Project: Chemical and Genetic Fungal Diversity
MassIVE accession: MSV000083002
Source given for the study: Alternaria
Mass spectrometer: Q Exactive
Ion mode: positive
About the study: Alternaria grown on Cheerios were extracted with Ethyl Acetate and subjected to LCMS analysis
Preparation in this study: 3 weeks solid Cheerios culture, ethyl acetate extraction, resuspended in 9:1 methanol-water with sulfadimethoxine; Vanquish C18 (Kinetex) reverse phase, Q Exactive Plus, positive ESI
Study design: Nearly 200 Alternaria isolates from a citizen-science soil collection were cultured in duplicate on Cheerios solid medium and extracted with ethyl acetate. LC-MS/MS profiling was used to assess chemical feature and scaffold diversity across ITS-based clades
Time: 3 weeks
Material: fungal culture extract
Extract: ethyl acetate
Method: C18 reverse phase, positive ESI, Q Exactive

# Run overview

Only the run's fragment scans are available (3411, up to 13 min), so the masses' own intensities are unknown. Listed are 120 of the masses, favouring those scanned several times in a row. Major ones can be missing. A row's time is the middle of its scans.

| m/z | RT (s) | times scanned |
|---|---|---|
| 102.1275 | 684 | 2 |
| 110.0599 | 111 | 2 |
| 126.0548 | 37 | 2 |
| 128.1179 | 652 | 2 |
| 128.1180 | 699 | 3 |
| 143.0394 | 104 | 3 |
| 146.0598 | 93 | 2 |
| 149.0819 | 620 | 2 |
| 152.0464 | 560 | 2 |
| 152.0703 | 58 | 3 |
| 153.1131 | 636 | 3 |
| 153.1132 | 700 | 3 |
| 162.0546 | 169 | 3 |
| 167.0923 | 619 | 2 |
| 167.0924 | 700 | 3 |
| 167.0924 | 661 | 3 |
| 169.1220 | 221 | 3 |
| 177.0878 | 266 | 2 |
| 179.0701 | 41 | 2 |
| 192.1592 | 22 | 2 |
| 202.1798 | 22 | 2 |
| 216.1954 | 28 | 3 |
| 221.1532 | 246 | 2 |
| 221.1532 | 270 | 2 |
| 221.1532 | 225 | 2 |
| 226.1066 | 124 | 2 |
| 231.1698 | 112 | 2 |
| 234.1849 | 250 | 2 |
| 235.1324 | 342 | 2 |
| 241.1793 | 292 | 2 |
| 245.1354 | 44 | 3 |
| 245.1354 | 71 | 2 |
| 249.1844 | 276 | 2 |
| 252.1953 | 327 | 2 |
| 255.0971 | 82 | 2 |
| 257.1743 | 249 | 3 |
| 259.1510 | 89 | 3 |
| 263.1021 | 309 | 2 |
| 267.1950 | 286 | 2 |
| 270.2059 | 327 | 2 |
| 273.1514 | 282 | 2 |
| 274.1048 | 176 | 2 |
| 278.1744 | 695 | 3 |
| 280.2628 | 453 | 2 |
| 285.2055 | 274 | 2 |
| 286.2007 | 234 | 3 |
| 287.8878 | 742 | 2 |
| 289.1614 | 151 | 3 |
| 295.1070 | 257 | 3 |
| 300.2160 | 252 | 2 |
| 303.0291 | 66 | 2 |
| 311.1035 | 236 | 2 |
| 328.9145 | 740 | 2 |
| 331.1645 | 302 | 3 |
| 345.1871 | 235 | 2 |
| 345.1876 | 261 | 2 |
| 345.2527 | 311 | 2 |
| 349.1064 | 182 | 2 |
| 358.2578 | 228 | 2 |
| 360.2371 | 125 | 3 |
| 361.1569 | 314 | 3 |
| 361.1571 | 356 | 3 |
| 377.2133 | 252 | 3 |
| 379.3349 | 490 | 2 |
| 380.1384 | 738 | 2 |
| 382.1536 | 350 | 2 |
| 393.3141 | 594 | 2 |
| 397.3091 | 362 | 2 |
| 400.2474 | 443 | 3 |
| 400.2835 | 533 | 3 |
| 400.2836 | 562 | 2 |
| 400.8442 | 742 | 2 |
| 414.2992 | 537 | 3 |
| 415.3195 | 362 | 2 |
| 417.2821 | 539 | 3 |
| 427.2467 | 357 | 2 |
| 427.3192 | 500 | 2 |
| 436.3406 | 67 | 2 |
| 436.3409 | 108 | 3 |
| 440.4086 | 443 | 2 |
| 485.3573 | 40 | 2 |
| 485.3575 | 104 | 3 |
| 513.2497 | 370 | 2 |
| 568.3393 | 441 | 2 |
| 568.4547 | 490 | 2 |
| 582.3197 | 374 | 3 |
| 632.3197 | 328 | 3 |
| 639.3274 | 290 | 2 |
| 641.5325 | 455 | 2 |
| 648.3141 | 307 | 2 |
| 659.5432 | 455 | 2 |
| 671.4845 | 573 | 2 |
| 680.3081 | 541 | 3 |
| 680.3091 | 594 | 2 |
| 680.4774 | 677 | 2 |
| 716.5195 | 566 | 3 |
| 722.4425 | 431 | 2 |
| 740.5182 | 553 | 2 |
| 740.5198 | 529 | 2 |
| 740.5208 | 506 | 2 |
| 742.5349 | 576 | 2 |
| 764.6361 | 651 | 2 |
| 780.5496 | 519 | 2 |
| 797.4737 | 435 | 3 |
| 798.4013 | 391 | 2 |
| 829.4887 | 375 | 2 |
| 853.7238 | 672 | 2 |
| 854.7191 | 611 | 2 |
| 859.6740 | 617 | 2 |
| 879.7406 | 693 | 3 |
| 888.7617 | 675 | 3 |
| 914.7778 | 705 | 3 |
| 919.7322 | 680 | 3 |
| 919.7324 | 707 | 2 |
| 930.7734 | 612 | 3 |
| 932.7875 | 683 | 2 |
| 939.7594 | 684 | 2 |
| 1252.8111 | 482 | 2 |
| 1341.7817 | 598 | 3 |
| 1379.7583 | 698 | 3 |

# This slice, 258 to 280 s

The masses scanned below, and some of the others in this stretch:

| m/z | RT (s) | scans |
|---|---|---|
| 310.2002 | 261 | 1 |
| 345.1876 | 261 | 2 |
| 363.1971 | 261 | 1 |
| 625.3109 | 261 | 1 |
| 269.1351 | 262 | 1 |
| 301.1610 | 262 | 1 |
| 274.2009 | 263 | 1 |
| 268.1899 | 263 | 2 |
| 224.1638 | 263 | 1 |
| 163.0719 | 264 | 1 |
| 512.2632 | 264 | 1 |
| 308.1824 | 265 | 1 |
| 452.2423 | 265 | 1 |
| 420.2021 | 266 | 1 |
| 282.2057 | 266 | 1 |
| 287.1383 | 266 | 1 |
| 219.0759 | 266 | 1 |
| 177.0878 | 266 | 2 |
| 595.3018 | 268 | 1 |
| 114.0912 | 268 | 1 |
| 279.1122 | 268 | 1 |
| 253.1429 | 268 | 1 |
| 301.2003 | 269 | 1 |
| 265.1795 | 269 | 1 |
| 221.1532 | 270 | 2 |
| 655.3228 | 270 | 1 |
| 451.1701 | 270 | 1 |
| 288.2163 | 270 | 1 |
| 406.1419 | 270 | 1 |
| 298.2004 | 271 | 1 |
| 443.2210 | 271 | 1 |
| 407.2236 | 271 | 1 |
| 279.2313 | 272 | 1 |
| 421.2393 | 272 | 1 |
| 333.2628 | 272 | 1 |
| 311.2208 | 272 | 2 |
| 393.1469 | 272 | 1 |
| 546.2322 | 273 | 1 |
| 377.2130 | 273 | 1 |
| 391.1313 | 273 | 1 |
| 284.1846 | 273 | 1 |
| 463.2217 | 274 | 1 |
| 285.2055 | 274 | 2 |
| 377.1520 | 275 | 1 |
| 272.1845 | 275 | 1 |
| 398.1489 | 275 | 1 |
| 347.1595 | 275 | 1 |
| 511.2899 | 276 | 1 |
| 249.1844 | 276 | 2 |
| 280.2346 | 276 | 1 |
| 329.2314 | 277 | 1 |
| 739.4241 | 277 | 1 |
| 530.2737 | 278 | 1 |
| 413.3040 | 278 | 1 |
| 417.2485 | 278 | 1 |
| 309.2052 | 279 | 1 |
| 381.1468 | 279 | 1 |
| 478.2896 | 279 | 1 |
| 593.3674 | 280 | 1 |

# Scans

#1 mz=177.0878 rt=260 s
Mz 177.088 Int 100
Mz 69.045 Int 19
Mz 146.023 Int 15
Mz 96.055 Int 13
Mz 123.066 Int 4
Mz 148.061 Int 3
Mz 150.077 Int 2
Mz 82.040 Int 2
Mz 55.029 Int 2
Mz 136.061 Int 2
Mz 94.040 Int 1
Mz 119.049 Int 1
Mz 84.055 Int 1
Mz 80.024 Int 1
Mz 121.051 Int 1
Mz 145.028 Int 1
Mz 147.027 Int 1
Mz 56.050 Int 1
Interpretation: The ion is C7H9N6+. May be an in-source fragment.
Assigned peaks:
- 55.029 C2H3N2+
- 56.050 C3H6N+
- 69.045 C3H5N2+
- 80.024 C3H2N3+ (loss of C4H7N3)
- 82.040 C3H4N3+ (loss of C4H5N3)
- 84.055 C3H6N3+ (loss of C4H3N3)
- 94.040 C4H4N3+ (loss of C3H5N3)
- 96.055 C4H6N3+ (loss of C3H3N3)
- 121.051 C5H5N4+ (loss of C2H4N2)
- 123.066 C5H7N4+ (loss of C2H2N2)
- 136.061 C5H6N5+ (loss of C2H3N)
- 148.061 C6H6N5+ (loss of CH3N)
- 150.077 C6H8N5+ (loss of HCN)
- 177.088 precursor

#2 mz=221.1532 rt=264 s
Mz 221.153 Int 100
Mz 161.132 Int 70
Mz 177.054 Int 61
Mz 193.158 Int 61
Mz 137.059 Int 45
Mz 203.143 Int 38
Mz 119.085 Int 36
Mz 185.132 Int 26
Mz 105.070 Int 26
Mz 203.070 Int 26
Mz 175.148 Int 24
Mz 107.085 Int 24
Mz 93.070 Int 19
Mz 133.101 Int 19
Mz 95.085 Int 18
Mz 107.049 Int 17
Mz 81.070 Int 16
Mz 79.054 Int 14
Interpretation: The ion is C14H21O2+.
Assigned peaks:
- 79.054 C6H7+
- 81.070 C6H9+
- 93.070 C7H9+
- 95.085 C7H11+
- 105.070 C8H9+
- 107.049 C7H7O+
- 107.085 C8H11+
- 119.085 C9H11+
- 133.101 C10H13+ (loss of C4H8O2)
- 137.059 C8H9O2+ (loss of C6H12)
- 161.132 C12H17+ (loss of C2H4O2)
- 175.148 C13H19+ (loss of CH2O2)
- 185.132 C14H17+ (loss of 2 H2O)
- 193.158 C13H21O+ (loss of CO)
- 203.143 C14H19O+ (loss of H2O)
- 221.153 precursor

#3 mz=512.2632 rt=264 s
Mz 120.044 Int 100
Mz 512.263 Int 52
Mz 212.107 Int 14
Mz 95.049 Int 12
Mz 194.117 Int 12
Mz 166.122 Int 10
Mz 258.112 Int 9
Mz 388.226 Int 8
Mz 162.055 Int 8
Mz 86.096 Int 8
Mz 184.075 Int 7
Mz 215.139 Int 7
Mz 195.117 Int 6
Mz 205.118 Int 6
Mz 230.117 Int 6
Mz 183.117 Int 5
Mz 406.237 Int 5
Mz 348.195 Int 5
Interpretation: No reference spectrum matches. Formula: undetermined. Fragments with one fitting formula: 166.122 C10H16NO+, 95.049 C6H7O+, 86.096 C5H12N+.

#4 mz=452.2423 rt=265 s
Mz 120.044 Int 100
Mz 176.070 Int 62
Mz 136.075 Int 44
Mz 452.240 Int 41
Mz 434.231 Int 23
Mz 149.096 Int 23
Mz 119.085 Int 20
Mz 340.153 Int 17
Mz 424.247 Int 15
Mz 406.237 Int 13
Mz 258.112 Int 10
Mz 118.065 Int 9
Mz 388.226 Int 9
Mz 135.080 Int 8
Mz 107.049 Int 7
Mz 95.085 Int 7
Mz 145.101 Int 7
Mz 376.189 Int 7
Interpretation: The ion is C27H34NO5+.
Assigned peaks:
- 95.085 C7H11+
- 107.049 C7H7O+
- 118.065 C8H8N+
- 119.085 C9H11+
- 120.044 C7H6NO+
- 135.080 C9H11O+
- 136.075 C8H10NO+
- 145.101 C11H13+
- 149.096 C10H13O+
- 176.070 C10H10NO2+
- 258.112 C15H16NO3+
- 340.153 C20H22NO4+
- 376.189 C24H26NO3+ (loss of C3H8O2)
- 388.226 C26H30NO2+ (loss of CH2O2 + H2O)
- 406.237 C26H32NO3+ (loss of CH2O2)
- 424.247 C26H34NO4+ (loss of CO)
- 434.231 C27H32NO4+ (loss of H2O)
- 452.240 precursor

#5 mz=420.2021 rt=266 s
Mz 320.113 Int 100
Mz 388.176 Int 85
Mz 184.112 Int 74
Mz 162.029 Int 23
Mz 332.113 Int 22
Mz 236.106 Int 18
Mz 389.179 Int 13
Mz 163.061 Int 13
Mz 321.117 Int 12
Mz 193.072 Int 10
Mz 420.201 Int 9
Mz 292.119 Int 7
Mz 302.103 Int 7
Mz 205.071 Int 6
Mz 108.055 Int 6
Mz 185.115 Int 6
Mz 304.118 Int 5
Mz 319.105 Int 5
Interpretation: Ion C23H26N5O3+, likely [M+H]+ of C23H25N5O3; structure open.
Candidates for C23H25N5O3 [M+H]+, with the chance of each:
- Roquefortine I, C=CC(C)(C)C12CC3(OC)C(=O)NC(=Cc4cnc[nH]4)C(=O)N3C1Nc1ccccc12 (44%)
- roquefortine F, C=CC(C)(C)C12CC3C(O)=NC(=Cc4c[nH]cn4)C(=O)N3C1N(OC)c1ccccc12 (15%)
- none of these (41%)
Assigned peaks:
- 108.055 C5H6N3+
- 162.029 C7H4N3O2+
- 163.061 C7H7N4O+
- 184.112 C13H14N+
- 193.072 C8H9N4O2+
- 205.071 C9H9N4O2+
- 236.106 C16H14NO+
- 292.119 C16H14N5O+
- 302.103 C17H12N5O+
- 304.118 C17H14N5O+
- 320.113 C17H14N5O2+
- 332.113 C18H14N5O2+ (loss of C5H12O)
- 388.176 C22H22N5O2+ (loss of CH4O)
- 420.201 precursor

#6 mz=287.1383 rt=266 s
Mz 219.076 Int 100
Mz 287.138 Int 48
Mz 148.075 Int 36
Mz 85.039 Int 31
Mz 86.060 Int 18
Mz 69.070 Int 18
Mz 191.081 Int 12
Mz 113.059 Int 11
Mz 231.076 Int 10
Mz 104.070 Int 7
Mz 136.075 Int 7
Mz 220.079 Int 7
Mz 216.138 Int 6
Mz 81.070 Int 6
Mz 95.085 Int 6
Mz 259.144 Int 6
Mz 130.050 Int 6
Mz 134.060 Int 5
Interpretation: The ion is C16H19N2O3+.
Assigned peaks:
- 69.070 C5H9+
- 81.070 C6H9+
- 85.039 C3H5N2O+
- 86.060 C4H8NO+
- 95.085 C7H11+
- 104.070 C4H10NO2+
- 113.059 C6H9O2+
- 130.050 C5H8NO3+
- 134.060 C8H8NO+
- 136.075 C8H10NO+
- 148.075 C9H10NO+
- 191.081 C10H11N2O2+ (loss of C6H8O)
- 216.138 C14H18NO+ (loss of C2HNO2)
- 219.076 C11H11N2O3+ (loss of C5H8)
- 231.076 C12H11N2O3+ (loss of C4H8)
- 259.144 C15H19N2O2+ (loss of CO)
- 287.138 precursor

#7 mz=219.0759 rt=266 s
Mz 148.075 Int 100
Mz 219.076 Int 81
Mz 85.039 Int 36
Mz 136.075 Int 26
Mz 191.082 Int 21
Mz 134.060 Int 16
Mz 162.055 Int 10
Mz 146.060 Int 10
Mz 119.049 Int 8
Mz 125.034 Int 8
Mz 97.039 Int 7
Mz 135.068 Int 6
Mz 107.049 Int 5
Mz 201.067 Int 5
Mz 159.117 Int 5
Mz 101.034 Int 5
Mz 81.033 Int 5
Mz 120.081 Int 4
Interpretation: The ion is C11H11N2O3+.
Assigned peaks:
- 81.033 C5H5O+
- 85.039 C3H5N2O+
- 97.039 C4H5N2O+
- 101.034 C3H5N2O2+
- 107.049 C7H7O+
- 119.049 C8H7O+
- 120.081 C8H10N+ (loss of C3HNO3)
- 125.034 C5H5N2O2+ (loss of C6H6O)
- 134.060 C8H8NO+ (loss of C3H3NO2)
- 136.075 C8H10NO+ (loss of C3HNO2)
- 146.060 C9H8NO+ (loss of C2H3NO2)
- 148.075 C9H10NO+ (loss of C2HNO2)
- 162.055 C9H8NO2+ (loss of C2H3NO)
- 191.082 C10H11N2O2+ (loss of CO)
- 219.076 precursor

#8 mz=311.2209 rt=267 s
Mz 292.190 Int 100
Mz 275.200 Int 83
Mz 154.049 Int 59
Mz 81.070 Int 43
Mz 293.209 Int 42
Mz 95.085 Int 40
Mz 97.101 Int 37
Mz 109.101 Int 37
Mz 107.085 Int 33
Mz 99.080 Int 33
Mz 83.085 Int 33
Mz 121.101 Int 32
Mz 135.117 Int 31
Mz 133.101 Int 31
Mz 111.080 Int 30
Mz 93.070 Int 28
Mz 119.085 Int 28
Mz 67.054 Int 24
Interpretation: The ion is C18H31O4+.
Assigned peaks:
- 67.054 C5H7+
- 81.070 C6H9+
- 83.085 C6H11+
- 93.070 C7H9+
- 95.085 C7H11+
- 97.101 C7H13+
- 99.080 C6H11O+
- 107.085 C8H11+
- 109.101 C8H13+
- 111.080 C7H11O+
- 119.085 C9H11+
- 121.101 C9H13+
- 133.101 C10H13+
- 135.117 C10H15+
- 275.200 C18H27O2+ (loss of 2 H2O)

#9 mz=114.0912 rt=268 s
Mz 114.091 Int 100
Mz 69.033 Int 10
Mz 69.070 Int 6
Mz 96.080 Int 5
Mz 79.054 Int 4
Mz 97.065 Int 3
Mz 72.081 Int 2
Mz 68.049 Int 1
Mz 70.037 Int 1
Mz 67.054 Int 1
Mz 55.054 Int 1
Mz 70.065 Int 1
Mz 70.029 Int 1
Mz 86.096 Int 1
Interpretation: The ion is C6H12NO+.
Assigned peaks:
- 55.054 C4H7+ (loss of C2H5NO)
- 67.054 C5H7+ (loss of CH5NO)
- 68.049 C4H6N+ (loss of C2H6O)
- 69.033 C4H5O+ (loss of C2H7N)
- 69.070 C5H9+ (loss of CH3NO)
- 70.029 C3H4NO+ (loss of C3H8)
- 70.065 C4H8N+ (loss of C2H4O)
- 72.081 C4H10N+ (loss of C2H2O)
- 79.054 C6H7+ (loss of H2O + NH3)
- 86.096 C5H12N+ (loss of CO)
- 96.080 C6H10N+ (loss of H2O)
- 97.065 C6H9O+ (loss of NH3)
- 114.091 precursor

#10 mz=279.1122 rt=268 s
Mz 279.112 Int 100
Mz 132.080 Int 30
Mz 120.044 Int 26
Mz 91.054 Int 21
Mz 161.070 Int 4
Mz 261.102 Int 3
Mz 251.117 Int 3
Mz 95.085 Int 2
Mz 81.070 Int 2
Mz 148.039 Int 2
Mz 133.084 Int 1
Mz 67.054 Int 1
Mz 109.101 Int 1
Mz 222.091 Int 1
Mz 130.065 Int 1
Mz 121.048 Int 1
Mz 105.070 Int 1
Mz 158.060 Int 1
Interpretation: Neutral formula C17H14N2O2 ([M+H]+); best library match 3-benzylidene-4-methyl-1H-1,4-benzodiazepine-2,5-dione, SMILES CN1C(=O)c2ccccc2NC(=O)C1=Cc1ccccc1. (Organoheterocyclic compounds > Benzodiazepines).
Assigned peaks:
- 91.054 C7H7+ benzyl/tropylium
- 105.070 C8H9+
- 120.044 C7H6NO+
- 130.065 C9H8N+
- 132.080 C9H10N+
- 148.039 C8H6NO2+
- 158.060 C10H8NO+
- 161.070 C9H9N2O+
- 222.091 C15H12NO+ (loss of C2H3NO)
- 251.117 C16H15N2O+ (loss of CO)
- 261.102 C17H13N2O+ (loss of H2O)
- 279.112 precursor

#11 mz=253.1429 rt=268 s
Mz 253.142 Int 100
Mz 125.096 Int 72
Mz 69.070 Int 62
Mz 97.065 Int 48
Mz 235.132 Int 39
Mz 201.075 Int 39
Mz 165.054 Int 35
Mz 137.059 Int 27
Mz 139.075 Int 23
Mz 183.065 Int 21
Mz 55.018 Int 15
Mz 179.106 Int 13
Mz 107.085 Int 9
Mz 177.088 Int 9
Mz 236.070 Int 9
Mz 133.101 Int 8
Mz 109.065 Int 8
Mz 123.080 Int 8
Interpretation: Ion C14H21O4+, likely [M+H]+ of C14H20O4; structure open.
Candidates for C14H20O4 [M+H]+, with the chance of each:
- 4-hydroxy-3,5-dimethyl-5-[(E)-3-oxooct-6-enyl]furan-2-one, CC=CCCC(=O)CCC1(C)OC(=O)C(C)=C1O (10%)
- none of these (90%)
Assigned peaks:
- 55.018 C3H3O+
- 69.070 C5H9+
- 97.065 C6H9O+
- 107.085 C8H11+
- 109.065 C7H9O+
- 123.080 C8H11O+
- 125.096 C8H13O+
- 133.101 C10H13+
- 137.059 C8H9O2+
- 139.075 C8H11O2+
- 165.054 C9H9O3+ (loss of C5H12O)
- 179.106 C11H15O2+ (loss of C3H6O2)
- 183.065 C9H11O4+ (loss of C5H10)
- 235.132 C14H19O3+ (loss of H2O)
- 253.142 precursor

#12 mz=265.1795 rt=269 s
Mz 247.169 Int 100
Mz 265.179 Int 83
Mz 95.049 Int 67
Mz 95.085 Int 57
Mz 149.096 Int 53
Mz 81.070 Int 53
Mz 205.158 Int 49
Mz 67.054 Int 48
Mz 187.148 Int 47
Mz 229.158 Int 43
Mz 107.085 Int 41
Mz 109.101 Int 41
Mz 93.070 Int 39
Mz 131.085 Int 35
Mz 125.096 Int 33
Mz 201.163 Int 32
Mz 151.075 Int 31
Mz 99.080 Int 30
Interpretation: The ion is C16H25O3+.
Assigned peaks:
- 67.054 C5H7+
- 81.070 C6H9+
- 93.070 C7H9+
- 95.049 C6H7O+
- 95.085 C7H11+
- 99.080 C6H11O+
- 107.085 C8H11+
- 109.101 C8H13+
- 125.096 C8H13O+
- 131.085 C10H11+
- 149.096 C10H13O+
- 151.075 C9H11O2+
- 187.148 C14H19+ (loss of C2H6O3)
- 201.163 C15H21+ (loss of CH2O2 + H2O)
- 205.158 C14H21O+ (loss of C2H4O2)
- 229.158 C16H21O+ (loss of 2 H2O)
- 247.169 C16H23O2+ (loss of H2O)
- 265.179 precursor

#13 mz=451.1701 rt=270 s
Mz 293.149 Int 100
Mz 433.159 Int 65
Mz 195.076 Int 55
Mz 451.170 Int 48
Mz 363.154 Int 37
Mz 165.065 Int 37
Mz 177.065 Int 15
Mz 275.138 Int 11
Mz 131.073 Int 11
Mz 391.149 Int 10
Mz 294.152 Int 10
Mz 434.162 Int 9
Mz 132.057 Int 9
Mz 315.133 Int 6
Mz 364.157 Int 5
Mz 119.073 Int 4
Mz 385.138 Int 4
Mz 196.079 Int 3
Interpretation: Ion C21H27N2O9+; neutral C21H26N2O9, RDBE 10; structure open.
Assigned peaks:
- 131.073 C9H9N+•
- 165.065 C8H9N2O2+
- 177.065 C9H9N2O2+
- 195.076 C9H11N2O3+
- 275.138 C15H19N2O3+
- 293.149 C15H21N2O4+
- 315.133 C17H19N2O4+
- 363.154 C18H23N2O6+ (loss of C3H4O3)
- 391.149 C19H23N2O7+ (loss of C2H4O2)
- 433.159 C21H25N2O8+ (loss of H2O)
- 451.170 precursor

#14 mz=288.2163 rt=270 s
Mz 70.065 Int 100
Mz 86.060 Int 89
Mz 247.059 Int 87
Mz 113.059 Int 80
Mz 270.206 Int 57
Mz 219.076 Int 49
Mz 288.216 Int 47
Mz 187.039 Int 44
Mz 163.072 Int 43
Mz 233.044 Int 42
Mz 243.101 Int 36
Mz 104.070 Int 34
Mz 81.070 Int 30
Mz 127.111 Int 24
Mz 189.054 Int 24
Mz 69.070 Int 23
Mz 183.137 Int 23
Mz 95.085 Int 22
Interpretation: The ion is C15H30NO4+.
Assigned peaks:
- 69.070 C5H9+
- 70.065 C4H8N+
- 81.070 C6H9+
- 86.060 C4H8NO+
- 95.085 C7H11+
- 104.070 C4H10NO2+
- 113.059 C6H9O2+
- 127.111 C8H15O+
- 183.137 C11H19O2+
- 270.206 C15H28NO3+ (loss of H2O)
- 288.216 precursor

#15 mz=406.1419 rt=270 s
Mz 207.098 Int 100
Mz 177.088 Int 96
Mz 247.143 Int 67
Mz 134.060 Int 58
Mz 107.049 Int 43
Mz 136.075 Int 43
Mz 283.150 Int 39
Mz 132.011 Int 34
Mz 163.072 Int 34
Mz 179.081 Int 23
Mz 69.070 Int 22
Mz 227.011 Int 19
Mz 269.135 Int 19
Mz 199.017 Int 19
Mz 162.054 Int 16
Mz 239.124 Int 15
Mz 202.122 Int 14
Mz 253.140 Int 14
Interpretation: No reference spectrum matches. Formula: undetermined. Fragments with one fitting formula: 136.075 C8H10NO+, 107.049 C7H7O+, 69.070 C5H9+. Possible markers: 136.075 (tyrosine immonium).

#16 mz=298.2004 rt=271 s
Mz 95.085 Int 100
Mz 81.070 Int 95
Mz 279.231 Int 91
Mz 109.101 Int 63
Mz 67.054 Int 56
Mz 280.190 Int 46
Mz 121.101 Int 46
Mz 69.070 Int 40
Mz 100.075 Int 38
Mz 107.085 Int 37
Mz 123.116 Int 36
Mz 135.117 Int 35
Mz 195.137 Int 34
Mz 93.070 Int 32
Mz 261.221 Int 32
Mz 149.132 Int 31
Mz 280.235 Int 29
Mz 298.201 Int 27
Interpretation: The ion is C16H28NO4+.
Assigned peaks:
- 67.054 C5H7+
- 69.070 C5H9+
- 81.070 C6H9+
- 93.070 C7H9+
- 95.085 C7H11+
- 100.075 C5H10NO+
- 107.085 C8H11+
- 109.101 C8H13+
- 121.101 C9H13+
- 123.116 C9H15+
- 135.117 C10H15+
- 149.132 C11H17+
- 195.137 C12H19O2+
- 280.190 C16H26NO3+ (loss of H2O)
- 298.201 precursor

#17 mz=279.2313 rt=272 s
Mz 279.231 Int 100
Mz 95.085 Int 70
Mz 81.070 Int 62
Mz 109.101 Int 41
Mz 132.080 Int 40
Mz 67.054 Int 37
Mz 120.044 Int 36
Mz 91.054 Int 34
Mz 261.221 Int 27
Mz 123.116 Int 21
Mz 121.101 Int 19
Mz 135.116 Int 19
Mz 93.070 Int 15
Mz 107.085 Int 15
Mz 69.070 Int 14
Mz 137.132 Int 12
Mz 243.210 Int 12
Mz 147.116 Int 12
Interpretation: The ion is C18H31O2+.
Assigned peaks:
- 67.054 C5H7+
- 69.070 C5H9+
- 81.070 C6H9+
- 91.054 C7H7+
- 93.070 C7H9+
- 95.085 C7H11+
- 107.085 C8H11+
- 109.101 C8H13+
- 121.101 C9H13+
- 123.116 C9H15+
- 135.116 C10H15+
- 137.132 C10H17+
- 147.116 C11H15+
- 243.210 C18H27+ (loss of 2 H2O)
- 261.221 C18H29O+ (loss of H2O)
- 279.231 precursor

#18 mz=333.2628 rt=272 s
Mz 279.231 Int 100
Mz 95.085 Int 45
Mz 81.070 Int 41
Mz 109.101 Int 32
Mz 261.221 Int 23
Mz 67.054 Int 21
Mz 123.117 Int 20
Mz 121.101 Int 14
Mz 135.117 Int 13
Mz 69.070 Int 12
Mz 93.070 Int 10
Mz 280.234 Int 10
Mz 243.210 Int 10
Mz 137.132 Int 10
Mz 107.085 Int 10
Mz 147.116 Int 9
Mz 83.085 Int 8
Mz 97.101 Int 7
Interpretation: Ion C18H37O5+, likely [M+H]+ of C18H36O5; structure open. Likely class: Fatty Acyls.
Candidates for C18H36O5 [M+H]+, with the chance of each:
- CCCCCC(O)C(O)CC(O)CCCCCCCCC(=O)O (in silico) (5%)
- 9,10,13-trihydroxystearic acid, CCCCCC(O)CCC(O)C(O)CCCCCCCC(=O)O (4%)
- 9,12,13-trihydroxyoctadecanoic acid, CCCCCC(O)C(O)CCC(O)CCCCCCCC(=O)O (in silico) (3%)
- none of these (88%)
Assigned peaks:
- 67.054 C5H7+
- 69.070 C5H9+
- 81.070 C6H9+
- 83.085 C6H11+
- 93.070 C7H9+
- 95.085 C7H11+
- 97.101 C7H13+
- 107.085 C8H11+
- 109.101 C8H13+
- 121.101 C9H13+
- 123.117 C9H15+
- 135.117 C10H15+
- 137.132 C10H17+
- 147.116 C11H15+
- 243.210 C18H27+
- 261.221 C18H29O+
- 279.231 C18H31O2+ (loss of 3 H2O)

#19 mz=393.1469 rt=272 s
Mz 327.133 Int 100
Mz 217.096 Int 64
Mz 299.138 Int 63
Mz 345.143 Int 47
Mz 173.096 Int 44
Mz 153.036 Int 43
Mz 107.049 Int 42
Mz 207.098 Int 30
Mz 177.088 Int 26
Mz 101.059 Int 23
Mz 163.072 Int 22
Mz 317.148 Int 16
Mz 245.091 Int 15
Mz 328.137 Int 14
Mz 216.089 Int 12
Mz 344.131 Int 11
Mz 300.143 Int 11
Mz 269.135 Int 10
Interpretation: Ion C19H25N2O5S+, likely [M+H]+ of C19H24N2O5S; structure open.
Candidates for C19H24N2O5S [M+H]+, with the chance of each:
- CSCCC1(C(=O)O)NC(c2ccccc2O)C2C(=O)N(C(C)C)C(=O)C21 (38%)
- none of these (62%)
Assigned peaks:
- 101.059 C5H9O2+
- 107.049 C7H7O+
- 153.036 C8H9OS+
- 173.096 C12H13O+
- 216.089 C12H12N2O2+•
- 217.096 C12H13N2O2+
- 245.091 C13H13N2O3+
- 269.135 C18H21S+
- 299.138 C17H19N2O3+ (loss of C2H6O2S)
- 317.148 C17H21N2O4+ (loss of C2H4OS)
- 327.133 C18H19N2O4+
- 345.143 C18H21N2O5+ (loss of CH4S)

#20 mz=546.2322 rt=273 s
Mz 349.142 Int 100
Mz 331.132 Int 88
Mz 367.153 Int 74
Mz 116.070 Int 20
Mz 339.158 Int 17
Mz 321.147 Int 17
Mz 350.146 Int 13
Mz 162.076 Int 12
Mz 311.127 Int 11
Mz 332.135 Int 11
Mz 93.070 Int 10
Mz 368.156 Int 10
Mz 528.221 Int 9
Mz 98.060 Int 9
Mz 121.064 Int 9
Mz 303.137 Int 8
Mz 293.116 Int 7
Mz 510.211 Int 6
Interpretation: The ion is C28H36NO10+.
Assigned peaks:
- 93.070 C7H9+
- 98.060 C5H8NO+
- 116.070 C5H10NO2+
- 121.064 C8H9O+
- 162.076 C6H12NO4+
- 293.116 C19H17O3+
- 303.137 C21H19O2+
- 311.127 C19H19O4+
- 321.147 C21H21O3+
- 339.158 C21H23O4+
- 349.142 C22H21O4+
- 367.153 C22H23O5+
- 510.211 C28H32NO8+ (loss of 2 H2O)
- 528.221 C28H34NO9+ (loss of H2O)

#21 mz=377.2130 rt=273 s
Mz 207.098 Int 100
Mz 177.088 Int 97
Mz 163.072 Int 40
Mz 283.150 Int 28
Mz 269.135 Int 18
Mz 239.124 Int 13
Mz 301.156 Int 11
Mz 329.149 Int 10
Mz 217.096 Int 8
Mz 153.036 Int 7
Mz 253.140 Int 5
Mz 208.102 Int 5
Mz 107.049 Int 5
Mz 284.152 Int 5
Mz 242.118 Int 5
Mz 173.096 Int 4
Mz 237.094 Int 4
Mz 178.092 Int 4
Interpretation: C14H28N6O6, [M+H]+: COCN(CO)c1nc(N(COC)COC)nc(N(COC)COC)n1 or an isomer (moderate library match).
Assigned peaks:
- 163.072 C6H7N6+
- 177.088 C7H9N6+
- 207.098 C8H11N6O+
- 283.150 C11H19N6O3+

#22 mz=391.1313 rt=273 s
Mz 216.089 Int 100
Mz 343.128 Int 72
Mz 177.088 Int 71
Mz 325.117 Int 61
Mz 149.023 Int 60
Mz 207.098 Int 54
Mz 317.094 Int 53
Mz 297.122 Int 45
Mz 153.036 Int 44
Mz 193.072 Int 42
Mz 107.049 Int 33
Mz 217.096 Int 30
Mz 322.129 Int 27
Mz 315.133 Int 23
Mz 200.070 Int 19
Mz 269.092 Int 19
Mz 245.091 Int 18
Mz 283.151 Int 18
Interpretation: Likely metal adduct ion.

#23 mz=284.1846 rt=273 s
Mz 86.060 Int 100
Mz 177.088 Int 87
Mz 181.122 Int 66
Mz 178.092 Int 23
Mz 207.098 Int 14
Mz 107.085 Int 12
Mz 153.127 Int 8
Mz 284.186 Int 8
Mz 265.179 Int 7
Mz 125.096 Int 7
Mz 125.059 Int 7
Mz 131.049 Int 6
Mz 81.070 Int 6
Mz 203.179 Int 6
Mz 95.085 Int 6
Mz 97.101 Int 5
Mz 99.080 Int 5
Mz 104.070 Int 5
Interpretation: Best ion formula, uncertain: C15H26NO4+.
Assigned peaks:
- 81.070 C6H9+
- 86.060 C4H8NO+
- 95.085 C7H11+
- 97.101 C7H13+
- 99.080 C6H11O+
- 104.070 C4H10NO2+
- 107.085 C8H11+
- 125.059 C7H9O2+
- 125.096 C8H13O+
- 131.049 C9H7O+
- 153.127 C10H17O+
- 181.122 C11H17O2+
- 284.186 precursor

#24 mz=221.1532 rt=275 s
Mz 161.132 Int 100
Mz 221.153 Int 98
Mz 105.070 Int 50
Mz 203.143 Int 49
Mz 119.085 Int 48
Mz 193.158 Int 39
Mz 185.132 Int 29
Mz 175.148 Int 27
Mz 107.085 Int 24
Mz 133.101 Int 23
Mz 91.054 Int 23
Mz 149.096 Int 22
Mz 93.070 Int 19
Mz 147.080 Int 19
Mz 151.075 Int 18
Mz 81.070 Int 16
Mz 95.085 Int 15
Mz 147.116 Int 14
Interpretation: The ion is C14H21O2+.
Assigned peaks:
- 81.070 C6H9+
- 91.054 C7H7+
- 93.070 C7H9+
- 95.085 C7H11+
- 105.070 C8H9+
- 107.085 C8H11+
- 119.085 C9H11+
- 133.101 C10H13+ (loss of C4H8O2)
- 147.080 C10H11O+ (loss of C4H10O)
- 147.116 C11H15+ (loss of C3H6O2)
- 149.096 C10H13O+ (loss of C4H8O)
- 151.075 C9H11O2+ (loss of C5H10)
- 161.132 C12H17+ (loss of C2H4O2)
- 175.148 C13H19+ (loss of CH2O2)
- 185.132 C14H17+ (loss of 2 H2O)
- 193.158 C13H21O+ (loss of CO)
- 203.143 C14H19O+ (loss of H2O)
- 221.153 precursor

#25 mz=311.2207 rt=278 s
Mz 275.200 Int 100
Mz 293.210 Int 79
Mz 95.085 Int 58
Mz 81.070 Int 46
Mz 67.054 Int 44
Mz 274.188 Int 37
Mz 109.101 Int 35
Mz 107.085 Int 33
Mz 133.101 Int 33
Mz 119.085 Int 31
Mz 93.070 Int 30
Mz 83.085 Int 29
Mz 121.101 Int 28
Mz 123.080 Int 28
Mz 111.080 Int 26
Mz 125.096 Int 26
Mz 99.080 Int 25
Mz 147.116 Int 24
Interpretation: The ion is C18H31O4+.
Assigned peaks:
- 67.054 C5H7+
- 81.070 C6H9+
- 83.085 C6H11+
- 93.070 C7H9+
- 95.085 C7H11+
- 99.080 C6H11O+
- 107.085 C8H11+
- 109.101 C8H13+
- 111.080 C7H11O+
- 119.085 C9H11+
- 121.101 C9H13+
- 123.080 C8H11O+
- 125.096 C8H13O+
- 133.101 C10H13+
- 147.116 C11H15+
- 275.200 C18H27O2+ (loss of 2 H2O)
- 293.210 C18H29O3+ (loss of H2O)

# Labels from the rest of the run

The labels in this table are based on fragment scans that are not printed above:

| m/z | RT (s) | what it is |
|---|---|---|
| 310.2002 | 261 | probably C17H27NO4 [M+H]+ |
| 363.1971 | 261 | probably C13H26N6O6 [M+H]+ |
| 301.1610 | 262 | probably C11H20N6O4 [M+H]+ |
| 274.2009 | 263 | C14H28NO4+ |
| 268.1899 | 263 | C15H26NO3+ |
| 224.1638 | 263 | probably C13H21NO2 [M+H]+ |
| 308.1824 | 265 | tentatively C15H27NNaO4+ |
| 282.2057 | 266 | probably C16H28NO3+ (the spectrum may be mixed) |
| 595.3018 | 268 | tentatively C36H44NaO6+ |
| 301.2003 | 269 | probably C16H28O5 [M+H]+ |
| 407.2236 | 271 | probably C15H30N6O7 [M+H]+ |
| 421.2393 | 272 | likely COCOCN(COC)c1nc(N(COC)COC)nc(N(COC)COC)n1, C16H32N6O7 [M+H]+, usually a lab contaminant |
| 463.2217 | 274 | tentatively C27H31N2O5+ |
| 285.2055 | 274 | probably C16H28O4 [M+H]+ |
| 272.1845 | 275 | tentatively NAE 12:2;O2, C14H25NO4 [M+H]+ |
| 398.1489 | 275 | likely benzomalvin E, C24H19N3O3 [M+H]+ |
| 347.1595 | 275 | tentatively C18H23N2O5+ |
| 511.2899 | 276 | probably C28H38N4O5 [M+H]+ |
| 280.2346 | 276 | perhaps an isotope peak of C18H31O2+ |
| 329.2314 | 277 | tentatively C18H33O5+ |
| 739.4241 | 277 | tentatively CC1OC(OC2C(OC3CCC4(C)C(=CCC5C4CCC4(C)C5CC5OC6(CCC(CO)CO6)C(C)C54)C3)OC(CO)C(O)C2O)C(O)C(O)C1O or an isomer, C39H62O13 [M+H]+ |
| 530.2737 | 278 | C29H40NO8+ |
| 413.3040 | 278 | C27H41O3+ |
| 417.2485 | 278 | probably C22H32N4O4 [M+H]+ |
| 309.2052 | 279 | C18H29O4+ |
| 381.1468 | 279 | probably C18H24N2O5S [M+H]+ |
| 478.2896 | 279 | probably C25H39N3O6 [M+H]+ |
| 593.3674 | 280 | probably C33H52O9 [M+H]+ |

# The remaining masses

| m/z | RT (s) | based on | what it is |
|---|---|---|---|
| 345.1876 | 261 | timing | probably [M+H-H2O]+ of the molecule that gives 363.1971 (C13H26N6O6) |
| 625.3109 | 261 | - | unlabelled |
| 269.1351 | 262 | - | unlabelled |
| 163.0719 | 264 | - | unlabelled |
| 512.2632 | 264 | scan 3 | unlabelled |
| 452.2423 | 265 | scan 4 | C27H34NO5+ |
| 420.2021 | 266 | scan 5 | probably C23H25N5O3 [M+H]+ |
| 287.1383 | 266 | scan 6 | C16H19N2O3+ |
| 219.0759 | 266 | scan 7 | C11H11N2O3+ |
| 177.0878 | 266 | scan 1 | C7H9N6+ |
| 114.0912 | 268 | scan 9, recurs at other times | C6H12NO+ (perhaps background, or a peak's tail) |
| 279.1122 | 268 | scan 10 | putatively 3-benzylidene-4-methyl-1H-1,4-benzodiazepine-2,5-dione, C17H14N2O2 [M+H]+ |
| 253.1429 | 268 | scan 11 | probably C14H20O4 [M+H]+ |
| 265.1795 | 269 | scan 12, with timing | probably [M+H-2H2O]+ of the molecule that gives 301.2003 (C16H28O5) |
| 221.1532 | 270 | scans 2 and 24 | C14H21O2+ |
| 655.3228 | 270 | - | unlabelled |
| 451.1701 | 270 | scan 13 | C21H27N2O9+ |
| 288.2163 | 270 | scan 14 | C15H30NO4+ |
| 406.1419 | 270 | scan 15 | unlabelled |
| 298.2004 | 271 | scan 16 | C16H28NO4+ |
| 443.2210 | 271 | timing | probably [M+Na]+ of the molecule that gives 421.2393 (likely COCOCN(COC)c1nc(N(COC)COC)nc(N(COC)COC)n1), usually a lab contaminant |
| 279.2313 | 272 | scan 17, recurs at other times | C18H31O2+ (perhaps background, or a peak's tail) |
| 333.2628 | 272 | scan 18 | probably C18H36O5 [M+H]+ |
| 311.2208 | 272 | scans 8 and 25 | C18H31O4+ |
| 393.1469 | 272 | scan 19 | probably C19H24N2O5S [M+H]+ |
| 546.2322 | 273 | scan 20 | C28H36NO10+ |
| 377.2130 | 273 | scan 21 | tentatively COCN(CO)c1nc(N(COC)COC)nc(N(COC)COC)n1 or an isomer, C14H28N6O6 [M+H]+, usually a lab contaminant |
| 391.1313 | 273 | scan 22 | probably a metal adduct ion |
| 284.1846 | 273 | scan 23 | tentatively C15H26NO4+ |
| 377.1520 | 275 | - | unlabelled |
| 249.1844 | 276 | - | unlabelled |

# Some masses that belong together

- At 261 s, 2 masses probably come from one molecule, C13H26N6O6: 363.1971 [M+H]+ and 345.1876 [M+H-H2O]+.
- At 269 s, 2 masses probably come from one molecule, C16H28O5: 301.2003 [M+H]+ and 265.1795 [M+H-2H2O]+.
- At 272 s, 2 masses probably come from one molecule, likely COCOCN(COC)c1nc(N(COC)COC)nc(N(COC)COC)n1 (C16H32N6O7), usually a lab contaminant: 421.2393 [M+H]+ and 443.2210 [M+Na]+.